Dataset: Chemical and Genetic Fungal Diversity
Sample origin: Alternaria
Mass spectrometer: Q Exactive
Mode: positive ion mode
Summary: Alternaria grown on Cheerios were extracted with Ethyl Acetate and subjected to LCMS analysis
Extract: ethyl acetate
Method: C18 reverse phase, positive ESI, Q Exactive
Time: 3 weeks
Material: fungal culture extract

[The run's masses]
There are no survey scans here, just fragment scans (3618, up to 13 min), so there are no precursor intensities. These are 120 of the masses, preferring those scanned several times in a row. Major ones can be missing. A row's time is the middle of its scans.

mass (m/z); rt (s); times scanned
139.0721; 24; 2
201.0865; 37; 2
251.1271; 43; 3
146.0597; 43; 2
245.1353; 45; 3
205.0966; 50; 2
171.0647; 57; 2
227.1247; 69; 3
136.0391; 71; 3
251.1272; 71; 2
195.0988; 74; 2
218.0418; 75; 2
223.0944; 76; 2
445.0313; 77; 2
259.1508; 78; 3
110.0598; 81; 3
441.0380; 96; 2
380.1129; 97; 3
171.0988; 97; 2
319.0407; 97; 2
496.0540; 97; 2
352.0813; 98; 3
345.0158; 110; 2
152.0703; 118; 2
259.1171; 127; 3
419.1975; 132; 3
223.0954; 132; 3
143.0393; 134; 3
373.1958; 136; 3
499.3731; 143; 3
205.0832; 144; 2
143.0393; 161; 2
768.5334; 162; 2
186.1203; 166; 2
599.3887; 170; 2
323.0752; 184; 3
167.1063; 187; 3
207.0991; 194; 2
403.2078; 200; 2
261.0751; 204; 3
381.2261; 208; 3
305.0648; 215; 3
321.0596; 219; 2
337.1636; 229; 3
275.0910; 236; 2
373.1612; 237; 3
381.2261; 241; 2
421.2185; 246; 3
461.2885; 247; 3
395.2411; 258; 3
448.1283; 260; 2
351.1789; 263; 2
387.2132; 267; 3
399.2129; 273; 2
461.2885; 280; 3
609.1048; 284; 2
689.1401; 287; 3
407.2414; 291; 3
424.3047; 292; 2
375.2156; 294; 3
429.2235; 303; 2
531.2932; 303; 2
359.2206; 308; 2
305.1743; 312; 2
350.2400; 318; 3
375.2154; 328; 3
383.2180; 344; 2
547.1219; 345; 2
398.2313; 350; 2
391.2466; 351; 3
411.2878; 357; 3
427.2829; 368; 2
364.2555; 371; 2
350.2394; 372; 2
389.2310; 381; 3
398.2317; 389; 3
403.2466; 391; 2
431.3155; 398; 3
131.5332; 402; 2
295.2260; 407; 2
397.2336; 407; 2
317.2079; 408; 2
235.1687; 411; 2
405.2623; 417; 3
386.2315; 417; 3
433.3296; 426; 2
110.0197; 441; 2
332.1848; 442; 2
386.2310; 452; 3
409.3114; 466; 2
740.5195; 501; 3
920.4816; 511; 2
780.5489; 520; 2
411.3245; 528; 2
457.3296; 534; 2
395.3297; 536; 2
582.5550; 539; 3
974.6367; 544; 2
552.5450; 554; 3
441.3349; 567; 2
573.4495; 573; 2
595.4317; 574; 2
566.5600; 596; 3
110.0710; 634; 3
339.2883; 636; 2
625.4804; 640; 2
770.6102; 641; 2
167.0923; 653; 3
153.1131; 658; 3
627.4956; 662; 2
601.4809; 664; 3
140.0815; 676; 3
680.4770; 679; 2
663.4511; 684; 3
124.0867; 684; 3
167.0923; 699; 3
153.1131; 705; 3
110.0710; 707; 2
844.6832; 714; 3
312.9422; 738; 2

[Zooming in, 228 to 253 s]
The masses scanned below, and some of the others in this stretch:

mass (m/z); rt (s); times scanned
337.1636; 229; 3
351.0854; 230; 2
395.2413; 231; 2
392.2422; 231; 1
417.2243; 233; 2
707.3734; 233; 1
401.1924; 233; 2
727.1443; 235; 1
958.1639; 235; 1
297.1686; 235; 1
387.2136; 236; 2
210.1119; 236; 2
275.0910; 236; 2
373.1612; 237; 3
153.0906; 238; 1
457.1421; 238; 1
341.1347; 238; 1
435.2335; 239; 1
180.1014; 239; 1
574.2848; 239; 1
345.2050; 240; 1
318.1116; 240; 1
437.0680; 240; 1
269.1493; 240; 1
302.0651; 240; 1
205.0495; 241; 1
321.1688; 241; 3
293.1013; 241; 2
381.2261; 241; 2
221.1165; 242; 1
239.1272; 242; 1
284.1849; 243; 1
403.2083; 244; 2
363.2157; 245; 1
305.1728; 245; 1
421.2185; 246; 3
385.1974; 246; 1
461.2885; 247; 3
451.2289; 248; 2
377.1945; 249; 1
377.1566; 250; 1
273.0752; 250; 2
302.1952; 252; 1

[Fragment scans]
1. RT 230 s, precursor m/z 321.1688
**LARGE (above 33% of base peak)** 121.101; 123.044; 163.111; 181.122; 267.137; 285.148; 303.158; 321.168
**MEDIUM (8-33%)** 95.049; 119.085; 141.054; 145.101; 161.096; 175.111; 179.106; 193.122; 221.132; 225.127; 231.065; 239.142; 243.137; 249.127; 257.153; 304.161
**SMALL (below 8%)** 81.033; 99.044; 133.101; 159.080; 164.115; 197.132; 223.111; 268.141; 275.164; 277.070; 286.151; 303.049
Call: Ion formula C18H25O5+; adduct and structure open. (p = 1.00).
Fragment ions: 81.033 = C5H5O+; 95.049 = C6H7O+; 99.044 = C5H7O2+; 119.085 = C9H11+; 123.044 = C7H7O2+ (C11H18O3 lost); 133.101 = C10H13+ (C8H12O5 lost); 141.054 = C7H9O3+ (C11H16O2 lost); 145.101 = C11H13+ (C7H12O5 lost); 159.080 = C11H11O+ (C7H14O4 lost); 161.096 = C11H13O+ (C7H12O4 lost); 163.111 = C11H15O+ (C7H10O4 lost); 175.111 = C12H15O+ (C6H10O4 lost); 179.106 = C11H15O2+ (C7H10O3 lost); 181.122 = C11H17O2+ (C7H8O3 lost); 193.122 = C12H17O2+ (C6H8O3 lost); 197.132 = C15H17+ (C3H8O5 lost); 221.132 = C17H17+; 223.111 = C16H15O+; 225.127 = C16H17O+; 239.142 = C17H19O+; 243.137 = C16H19O2+ (C2H6O3 lost); 249.127 = C18H17O+; 257.153 = C17H21O2+ (CH2O2 + H2O lost); 267.137 = C18H19O2+ (3 H2O lost); 275.164 = C17H23O3+ (CH2O2 lost); 285.148 = C18H21O3+ (2 H2O lost); 303.158 = C18H23O4+ (H2O lost); 321.168 = C18H25O5+ (precursor)

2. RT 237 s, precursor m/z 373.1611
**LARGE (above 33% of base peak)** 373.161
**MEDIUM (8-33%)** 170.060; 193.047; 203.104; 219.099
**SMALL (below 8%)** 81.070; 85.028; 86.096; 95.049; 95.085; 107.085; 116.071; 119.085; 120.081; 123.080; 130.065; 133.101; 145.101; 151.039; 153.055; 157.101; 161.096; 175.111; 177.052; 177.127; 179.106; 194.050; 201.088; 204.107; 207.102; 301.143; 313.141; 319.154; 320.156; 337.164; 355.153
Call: C19H26NaO6+; most likely C19H26O6 as [M+Na]+. No structure assigned. (p = 0.89).
Fragment ions: 161.096 = C11H13O+; 175.111 = C12H15O+ (C7H11NaO5 lost); 177.052 = C8H10NaO3+ (C11H16O3 lost); 177.127 = C12H17O+ (C7H9NaO5 lost); 179.106 = C11H15O2+ (C8H11NaO4 lost); 193.047 = C8H10NaO4+ (C11H16O2 lost); 201.088 = C11H14NaO2+ (C8H12O4 lost); 203.104 = C11H16NaO2+ (C8H10O4 lost); 219.099 = C11H16NaO3+ (C8H10O3 lost); 313.141 = C17H22NaO4+ (C2H4O2 lost); 319.154 = C18H23O5+ (CH3NaO lost); 337.164 = C18H25O6+ (CHNa lost); 373.161 = C19H26NaO6+ (precursor)

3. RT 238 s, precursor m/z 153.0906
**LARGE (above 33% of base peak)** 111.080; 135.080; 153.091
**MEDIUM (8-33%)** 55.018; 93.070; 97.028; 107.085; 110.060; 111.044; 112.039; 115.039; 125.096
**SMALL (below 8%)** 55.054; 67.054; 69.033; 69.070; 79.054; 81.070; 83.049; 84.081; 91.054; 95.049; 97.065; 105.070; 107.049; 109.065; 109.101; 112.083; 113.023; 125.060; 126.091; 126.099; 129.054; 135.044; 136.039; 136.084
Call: Precursor loses H2O to 135.080, CO to 125.096, C2H2O to 111.080, CH2O2 to 107.085. Low-mass fragments fit 135.080 C9H11O+, 125.096 C8H13O+, 125.060 C7H9O2+, 111.080 C7H11O+, 111.044 C6H7O2+, 110.060 C6H8NO+, 109.065 C7H9O+, 107.085 C8H11+, 97.065 C6H9O+, 97.028 C5H5O2+, 93.070 C7H9+, 91.054 C7H7+, 84.081 C5H10N+, 83.049 C5H7O+, 81.070 C6H9+, 79.054 C6H7+, 69.070 C5H9+, 69.033 C4H5O+, 67.054 C5H7+, 55.018 C3H3O+.

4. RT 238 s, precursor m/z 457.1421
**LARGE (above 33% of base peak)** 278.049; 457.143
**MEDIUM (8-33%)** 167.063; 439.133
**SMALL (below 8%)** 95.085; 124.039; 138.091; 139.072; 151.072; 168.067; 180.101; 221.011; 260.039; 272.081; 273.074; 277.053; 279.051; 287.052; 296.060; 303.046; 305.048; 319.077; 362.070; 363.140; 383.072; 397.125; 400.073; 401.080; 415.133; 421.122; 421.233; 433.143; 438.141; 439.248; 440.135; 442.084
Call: Low-mass fragments fit 138.091 C8H12NO+, 124.039 C6H6NO2+.

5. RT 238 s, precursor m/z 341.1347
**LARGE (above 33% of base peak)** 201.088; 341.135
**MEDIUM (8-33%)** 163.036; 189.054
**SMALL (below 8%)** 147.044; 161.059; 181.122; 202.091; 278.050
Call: C18H22NaO5+; most likely C18H22O5 as [M+Na]+. No structure assigned. Another ion of the same compound would help confirm this. (p = 0.81).
Fragment ions: 163.036 = C7H8NaO3+ (C11H14O2 lost); 189.054 = C11H9O3+ (C7H13NaO2 lost); 201.088 = C11H14NaO2+ (C7H8O3 lost); 341.135 = C18H22NaO5+ (precursor)

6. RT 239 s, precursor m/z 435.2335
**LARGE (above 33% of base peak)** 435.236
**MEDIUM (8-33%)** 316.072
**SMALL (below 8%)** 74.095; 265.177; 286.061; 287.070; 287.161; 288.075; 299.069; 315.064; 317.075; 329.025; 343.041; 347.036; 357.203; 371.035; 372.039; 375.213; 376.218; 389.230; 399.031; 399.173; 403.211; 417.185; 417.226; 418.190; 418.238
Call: Ion formula probably C22H36NaO7+. This scan alone may not settle the call.

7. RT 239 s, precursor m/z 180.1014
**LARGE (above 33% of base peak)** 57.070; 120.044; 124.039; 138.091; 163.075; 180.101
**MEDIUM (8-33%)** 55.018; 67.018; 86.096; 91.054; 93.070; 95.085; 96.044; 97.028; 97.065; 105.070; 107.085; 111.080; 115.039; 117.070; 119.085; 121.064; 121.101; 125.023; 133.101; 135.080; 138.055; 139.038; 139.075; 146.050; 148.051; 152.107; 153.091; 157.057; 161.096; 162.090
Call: Ion formula probably C10H14NO2+. (p = 0.87).
Fragment ions: 55.018 = C3H3O+ (C7H11NO lost); 57.070 = C4H9+ (C6H5NO2 lost); 67.018 = C4H3O+ (C6H11NO lost); 91.054 = C7H7+ (C3H7NO2 lost); 93.070 = C7H9+ (C3H5NO2 lost); 95.085 = C7H11+ (C3H3NO2 lost); 96.044 = C5H6NO+ (C5H8O lost); 97.028 = C5H5O2+ (C5H9N lost); 97.065 = C6H9O+ (C4H5NO lost); 105.070 = C8H9+ (C2H5NO2 lost); 107.085 = C8H11+ (C2H3NO2 lost); 111.080 = C7H11O+ (C3H3NO lost); 117.070 = C9H9+ (CH5NO2 lost); 119.085 = C9H11+ (CH3NO2 lost); 120.044 = C7H6NO+ (C3H8O lost); 121.064 = C8H9O+ (C2H5NO lost); 124.039 = C6H6NO2+ (C4H8 lost); 135.080 = C9H11O+ (CH3NO lost); 138.055 = C7H8NO2+ (C3H6 lost); 138.091 = C8H12NO+ (C2H2O lost); 139.075 = C8H11O2+ (C2H3N lost); 148.051 = C9H8O2+•; 152.107 = C9H14NO+ (CO lost); 153.091 = C9H13O2+ (HCN lost); 162.090 = C10H12NO+ (H2O lost); 163.075 = C10H11O2+ (NH3 lost); 180.101 = C10H14NO2+ (precursor)

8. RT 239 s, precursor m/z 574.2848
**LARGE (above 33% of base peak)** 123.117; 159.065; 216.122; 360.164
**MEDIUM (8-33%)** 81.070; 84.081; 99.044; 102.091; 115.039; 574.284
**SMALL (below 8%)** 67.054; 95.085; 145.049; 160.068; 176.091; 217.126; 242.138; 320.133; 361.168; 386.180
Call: Ion formula probably C27H44NO12+. (p = 0.78).
Fragment ions: 81.070 = C6H9+; 84.081 = C5H10N+; 99.044 = C5H7O2+; 102.091 = C5H12NO+; 115.039 = C5H7O3+; 123.117 = C9H15+; 145.049 = C6H9O4+; 159.065 = C7H11O4+; 176.091 = C7H14NO4+; 216.122 = C10H18NO4+; 242.138 = C12H20NO4+; 360.164 = C16H26NO8+; 574.284 = C27H44NO12+ (precursor)

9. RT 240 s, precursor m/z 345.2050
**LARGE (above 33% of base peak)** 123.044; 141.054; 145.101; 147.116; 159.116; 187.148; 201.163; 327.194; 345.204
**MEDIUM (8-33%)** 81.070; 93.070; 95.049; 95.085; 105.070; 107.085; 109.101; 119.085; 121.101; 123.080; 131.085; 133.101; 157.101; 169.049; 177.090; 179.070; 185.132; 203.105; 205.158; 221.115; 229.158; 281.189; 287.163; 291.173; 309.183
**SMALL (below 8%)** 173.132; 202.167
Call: Ion formula C21H29O4+; adduct and structure open. (p = 1.00).
Fragment ions: 81.070 = C6H9+; 93.070 = C7H9+; 95.049 = C6H7O+; 95.085 = C7H11+; 105.070 = C8H9+; 107.085 = C8H11+; 109.101 = C8H13+; 119.085 = C9H11+; 123.044 = C7H7O2+; 123.080 = C8H11O+; 131.085 = C10H11+; 133.101 = C10H13+; 141.054 = C7H9O3+; 145.101 = C11H13+; 147.116 = C11H15+ (C10H14O4 lost); 157.101 = C12H13+ (C9H16O4 lost); 159.116 = C12H15+ (C9H14O4 lost); 169.049 = C8H9O4+ (C13H20 lost); 173.132 = C13H17+ (C8H12O4 lost); 177.090 = C11H13O2+ (C10H16O2 lost); 179.070 = C10H11O3+ (C11H18O lost); 185.132 = C14H17+ (C7H12O4 lost); 187.148 = C14H19+ (C7H10O4 lost); 201.163 = C15H21+ (C6H8O4 lost); 203.105 = C13H15O2+ (C8H14O2 lost); 205.158 = C14H21O+ (C7H8O3 lost); 229.158 = C16H21O+ (C5H8O3 lost); 281.189 = C20H25O+ (CH2O2 + H2O lost); 287.163 = C18H23O3+ (C3H6O lost); 291.173 = C21H23O+ (3 H2O lost); 309.183 = C21H25O2+ (2 H2O lost); 327.194 = C21H27O3+ (H2O lost); 345.204 = C21H29O4+ (precursor)

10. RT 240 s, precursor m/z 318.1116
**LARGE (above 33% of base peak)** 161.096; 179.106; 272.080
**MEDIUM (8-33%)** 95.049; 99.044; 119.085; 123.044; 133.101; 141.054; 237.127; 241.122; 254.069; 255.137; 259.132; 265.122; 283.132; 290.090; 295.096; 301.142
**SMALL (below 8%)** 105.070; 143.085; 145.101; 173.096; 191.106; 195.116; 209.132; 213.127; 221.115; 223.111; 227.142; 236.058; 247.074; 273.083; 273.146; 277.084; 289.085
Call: Low-mass fragments fit 141.054 C7H9O3+, 133.101 C10H13+, 123.044 C7H7O2+, 119.085 C9H11+, 99.044 C5H7O2+, 95.049 C6H7O+.

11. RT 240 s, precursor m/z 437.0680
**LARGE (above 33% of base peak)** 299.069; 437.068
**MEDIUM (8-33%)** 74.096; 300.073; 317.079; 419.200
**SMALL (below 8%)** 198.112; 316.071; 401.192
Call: Low-mass fragments fit 74.096 C4H12N+.

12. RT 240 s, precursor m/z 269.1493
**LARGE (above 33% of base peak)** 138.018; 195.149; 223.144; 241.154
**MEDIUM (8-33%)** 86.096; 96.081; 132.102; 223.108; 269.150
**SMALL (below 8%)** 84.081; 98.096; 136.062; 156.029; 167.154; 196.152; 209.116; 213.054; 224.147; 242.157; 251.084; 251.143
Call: C13H21N2O4+; most likely C13H20N2O4 as [M+H]+. No structure assigned. This scan alone may not settle the call. (p = 0.86).
Fragment ions: 84.081 = C5H10N+ (C8H11NO4 lost); 86.096 = C5H12N+ (C8H9NO4 lost); 96.081 = C6H10N+ (C7H11NO4 lost); 98.096 = C6H12N+ (C7H9NO4 lost); 132.102 = C6H14NO2+ (C7H7NO2 lost); 138.018 = C6H4NO3+ (C7H17NO lost); 156.029 = C6H6NO4+ (C7H15N lost); 167.154 = C10H19N2+ (C3H2O4 lost); 195.149 = C11H19N2O+ (C2H2O3 lost); 223.108 = C11H15N2O3+ (C2H6O lost); 223.144 = C12H19N2O2+ (CH2O2 lost); 241.154 = C12H21N2O3+ (CO lost); 269.150 = C13H21N2O4+ (precursor)
Candidates for C13H20N2O4 [M+H]+, with the chance of each: Gramipiperazine B, CCC(C)C1NC(=O)C2CCCC(C(=O)O)N2C1=O, p=20%; other, p=80%

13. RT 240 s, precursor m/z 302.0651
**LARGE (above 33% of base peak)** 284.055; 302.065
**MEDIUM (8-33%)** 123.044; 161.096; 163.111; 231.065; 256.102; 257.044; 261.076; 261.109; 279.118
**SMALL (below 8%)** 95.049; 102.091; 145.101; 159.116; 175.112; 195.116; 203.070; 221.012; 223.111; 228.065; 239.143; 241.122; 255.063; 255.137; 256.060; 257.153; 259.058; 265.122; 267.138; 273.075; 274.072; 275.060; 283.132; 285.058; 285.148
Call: C15H12NO6+; most likely C15H11NO6 as [M+H]+. No structure assigned. This scan alone may not settle the call. (p = 0.71).
Fragment ions: 95.049 = C6H7O+; 123.044 = C7H7O2+ (C8H5NO4 lost); 228.065 = C13H10NO3+ (C2H2O3 lost); 231.065 = C13H11O4+ (C2HNO2 lost); 256.060 = C14H10NO4+ (CH2O2 lost); 257.044 = C14H9O5+ (CH3NO lost); 284.055 = C15H10NO5+ (H2O lost); 302.065 = C15H12NO6+ (precursor)

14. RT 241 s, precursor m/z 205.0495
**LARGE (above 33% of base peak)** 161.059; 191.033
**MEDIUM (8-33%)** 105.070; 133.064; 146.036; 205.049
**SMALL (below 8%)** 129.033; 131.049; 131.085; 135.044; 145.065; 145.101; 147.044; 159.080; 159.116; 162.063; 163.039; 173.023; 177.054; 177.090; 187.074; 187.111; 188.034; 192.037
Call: Ion formula probably C11H9O4+. (p = 0.65).
Fragment ions: 105.070 = C8H9+ (C3O4 lost); 133.064 = C9H9O+ (C2O3 lost); 146.036 = C9H6O2+•; 147.044 = C9H7O2+ (C2H2O2 lost); 161.059 = C10H9O2+ (CO2 lost); 163.039 = C9H7O3+ (C2H2O lost); 177.054 = C10H9O3+ (CO lost); 191.033 = C10H7O4+ (CH2 lost); 205.049 = C11H9O4+ (precursor)

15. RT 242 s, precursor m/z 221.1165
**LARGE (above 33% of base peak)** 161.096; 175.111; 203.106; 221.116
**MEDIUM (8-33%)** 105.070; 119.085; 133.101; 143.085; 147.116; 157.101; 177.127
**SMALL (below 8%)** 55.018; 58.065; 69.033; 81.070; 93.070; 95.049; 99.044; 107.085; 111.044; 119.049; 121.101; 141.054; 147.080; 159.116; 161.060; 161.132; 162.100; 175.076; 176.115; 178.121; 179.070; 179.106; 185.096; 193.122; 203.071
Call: Level 3: related to the [M+H]+ ion of Terrecyclic Acid, C=C1C(=O)CC2C3CCC(C(=O)O)C12CC3(C)C, with -C2H4 (-28.0313 Da). 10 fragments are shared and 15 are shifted. Likely C13H16O3, observed as [M+H]+. The formula is firmer than the structure.
Fragment ions: 93.070 = C7H9+ (C6H8O3 lost); 95.049 = C6H7O+ (C7H10O2 lost); 105.070 = C8H9+ (C5H8O3 lost); 107.085 = C8H11+ (C5H6O3 lost); 119.049 = C8H7O+ (C5H10O2 lost); 119.085 = C9H11+ (C4H6O3 lost); 133.101 = C10H13+ (C3H4O3 lost); 143.085 = C11H11+ (C2H6O3 lost); 147.080 = C10H11O+ (C3H6O2 lost); 147.116 = C11H15+ (C2H2O3 lost); 157.101 = C12H13+ (CH2O2 + H2O lost); 159.116 = C12H15+ (CH2O3 lost); 161.096 = C11H13O+ (C2H4O2 lost); 175.111 = C12H15O+ (CH2O2 lost); 177.127 = C12H17O+ (CO2 lost); 179.070 = C10H11O3+ (C3H6 lost); 179.106 = C11H15O2+ (C2H2O lost); 185.096 = C13H13O+ (2 H2O lost); 193.122 = C12H17O2+ (CO lost); 203.106 = C13H15O2+ (H2O lost); 221.116 = C13H17O3+ (precursor)

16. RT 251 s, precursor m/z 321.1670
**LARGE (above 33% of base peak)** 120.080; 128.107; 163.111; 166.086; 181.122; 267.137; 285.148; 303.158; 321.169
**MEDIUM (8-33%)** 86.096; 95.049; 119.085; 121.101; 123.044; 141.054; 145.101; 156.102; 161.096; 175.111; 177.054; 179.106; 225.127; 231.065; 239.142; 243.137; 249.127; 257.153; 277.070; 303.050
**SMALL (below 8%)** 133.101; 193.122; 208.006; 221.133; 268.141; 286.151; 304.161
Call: Low-mass fragments fit 163.111 C11H15O+, 156.102 C8H14NO2+, 145.101 C11H13+, 141.054 C7H9O3+, 133.101 C10H13+, 128.107 C7H14NO+, 123.044 C7H7O2+, 120.080 C8H10N+, 119.085 C9H11+, 95.049 C6H7O+, 86.096 C5H12N+. Often a marker: 120.080 (phenylalanine immonium), 86.096 (leucine or isoleucine immonium); isomers are possible.

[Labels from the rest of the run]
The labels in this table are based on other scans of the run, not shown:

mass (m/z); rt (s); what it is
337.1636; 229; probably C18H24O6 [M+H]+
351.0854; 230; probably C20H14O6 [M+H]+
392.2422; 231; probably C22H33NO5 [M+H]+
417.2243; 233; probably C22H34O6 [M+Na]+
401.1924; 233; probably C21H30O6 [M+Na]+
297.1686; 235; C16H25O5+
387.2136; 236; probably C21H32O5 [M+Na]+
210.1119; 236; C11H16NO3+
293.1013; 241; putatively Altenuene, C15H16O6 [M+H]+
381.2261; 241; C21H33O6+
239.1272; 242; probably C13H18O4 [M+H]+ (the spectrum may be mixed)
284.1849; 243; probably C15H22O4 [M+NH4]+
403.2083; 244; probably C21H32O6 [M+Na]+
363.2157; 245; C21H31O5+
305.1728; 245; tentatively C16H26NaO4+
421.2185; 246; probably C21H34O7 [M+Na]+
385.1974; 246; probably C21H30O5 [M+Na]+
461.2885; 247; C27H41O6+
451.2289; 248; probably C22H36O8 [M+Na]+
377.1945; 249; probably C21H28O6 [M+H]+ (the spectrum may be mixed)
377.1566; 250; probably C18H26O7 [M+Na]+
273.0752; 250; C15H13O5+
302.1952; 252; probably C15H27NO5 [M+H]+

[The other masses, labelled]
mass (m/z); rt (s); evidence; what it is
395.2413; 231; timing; probably [M+H]+ of the molecule that gives 417.2243 (C22H34O6)
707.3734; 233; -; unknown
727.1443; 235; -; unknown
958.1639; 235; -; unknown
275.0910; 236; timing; probably [M+H-H2O]+ of the molecule that gives 293.1013 (putatively Altenuene)
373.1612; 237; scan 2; probably C19H26O6 [M+Na]+
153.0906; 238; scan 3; unknown
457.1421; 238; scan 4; unknown
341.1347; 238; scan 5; probably C18H22O5 [M+Na]+
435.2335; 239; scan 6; tentatively C22H36NaO7+
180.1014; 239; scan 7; tentatively C10H14NO2+
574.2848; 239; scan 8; tentatively C27H44NO12+
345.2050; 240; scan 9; C21H29O4+
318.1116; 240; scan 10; unknown
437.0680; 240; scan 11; unknown
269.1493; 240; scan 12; probably C13H20N2O4 [M+H]+
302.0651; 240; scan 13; probably C15H11NO6 [M+H]+
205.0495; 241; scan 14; tentatively C11H9O4+
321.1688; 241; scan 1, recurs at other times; C18H25O5+ (perhaps background, or a peak's tail)
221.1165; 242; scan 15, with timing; probably [M+H-H2O]+ of the molecule that gives 239.1272 (C13H18O4)

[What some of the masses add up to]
- At 233 s, 2 masses probably come from one molecule, C22H34O6: 417.2243 [M+Na]+ and 395.2413 [M+H]+.
- At 241 s, 2 masses probably come from one molecule, putatively Altenuene (C15H16O6): 293.1013 [M+H]+ and 275.0910 [M+H-H2O]+.
- At 242 s, 2 masses probably come from one molecule, C13H18O4: 239.1272 [M+H]+ and 221.1165 [M+H-H2O]+.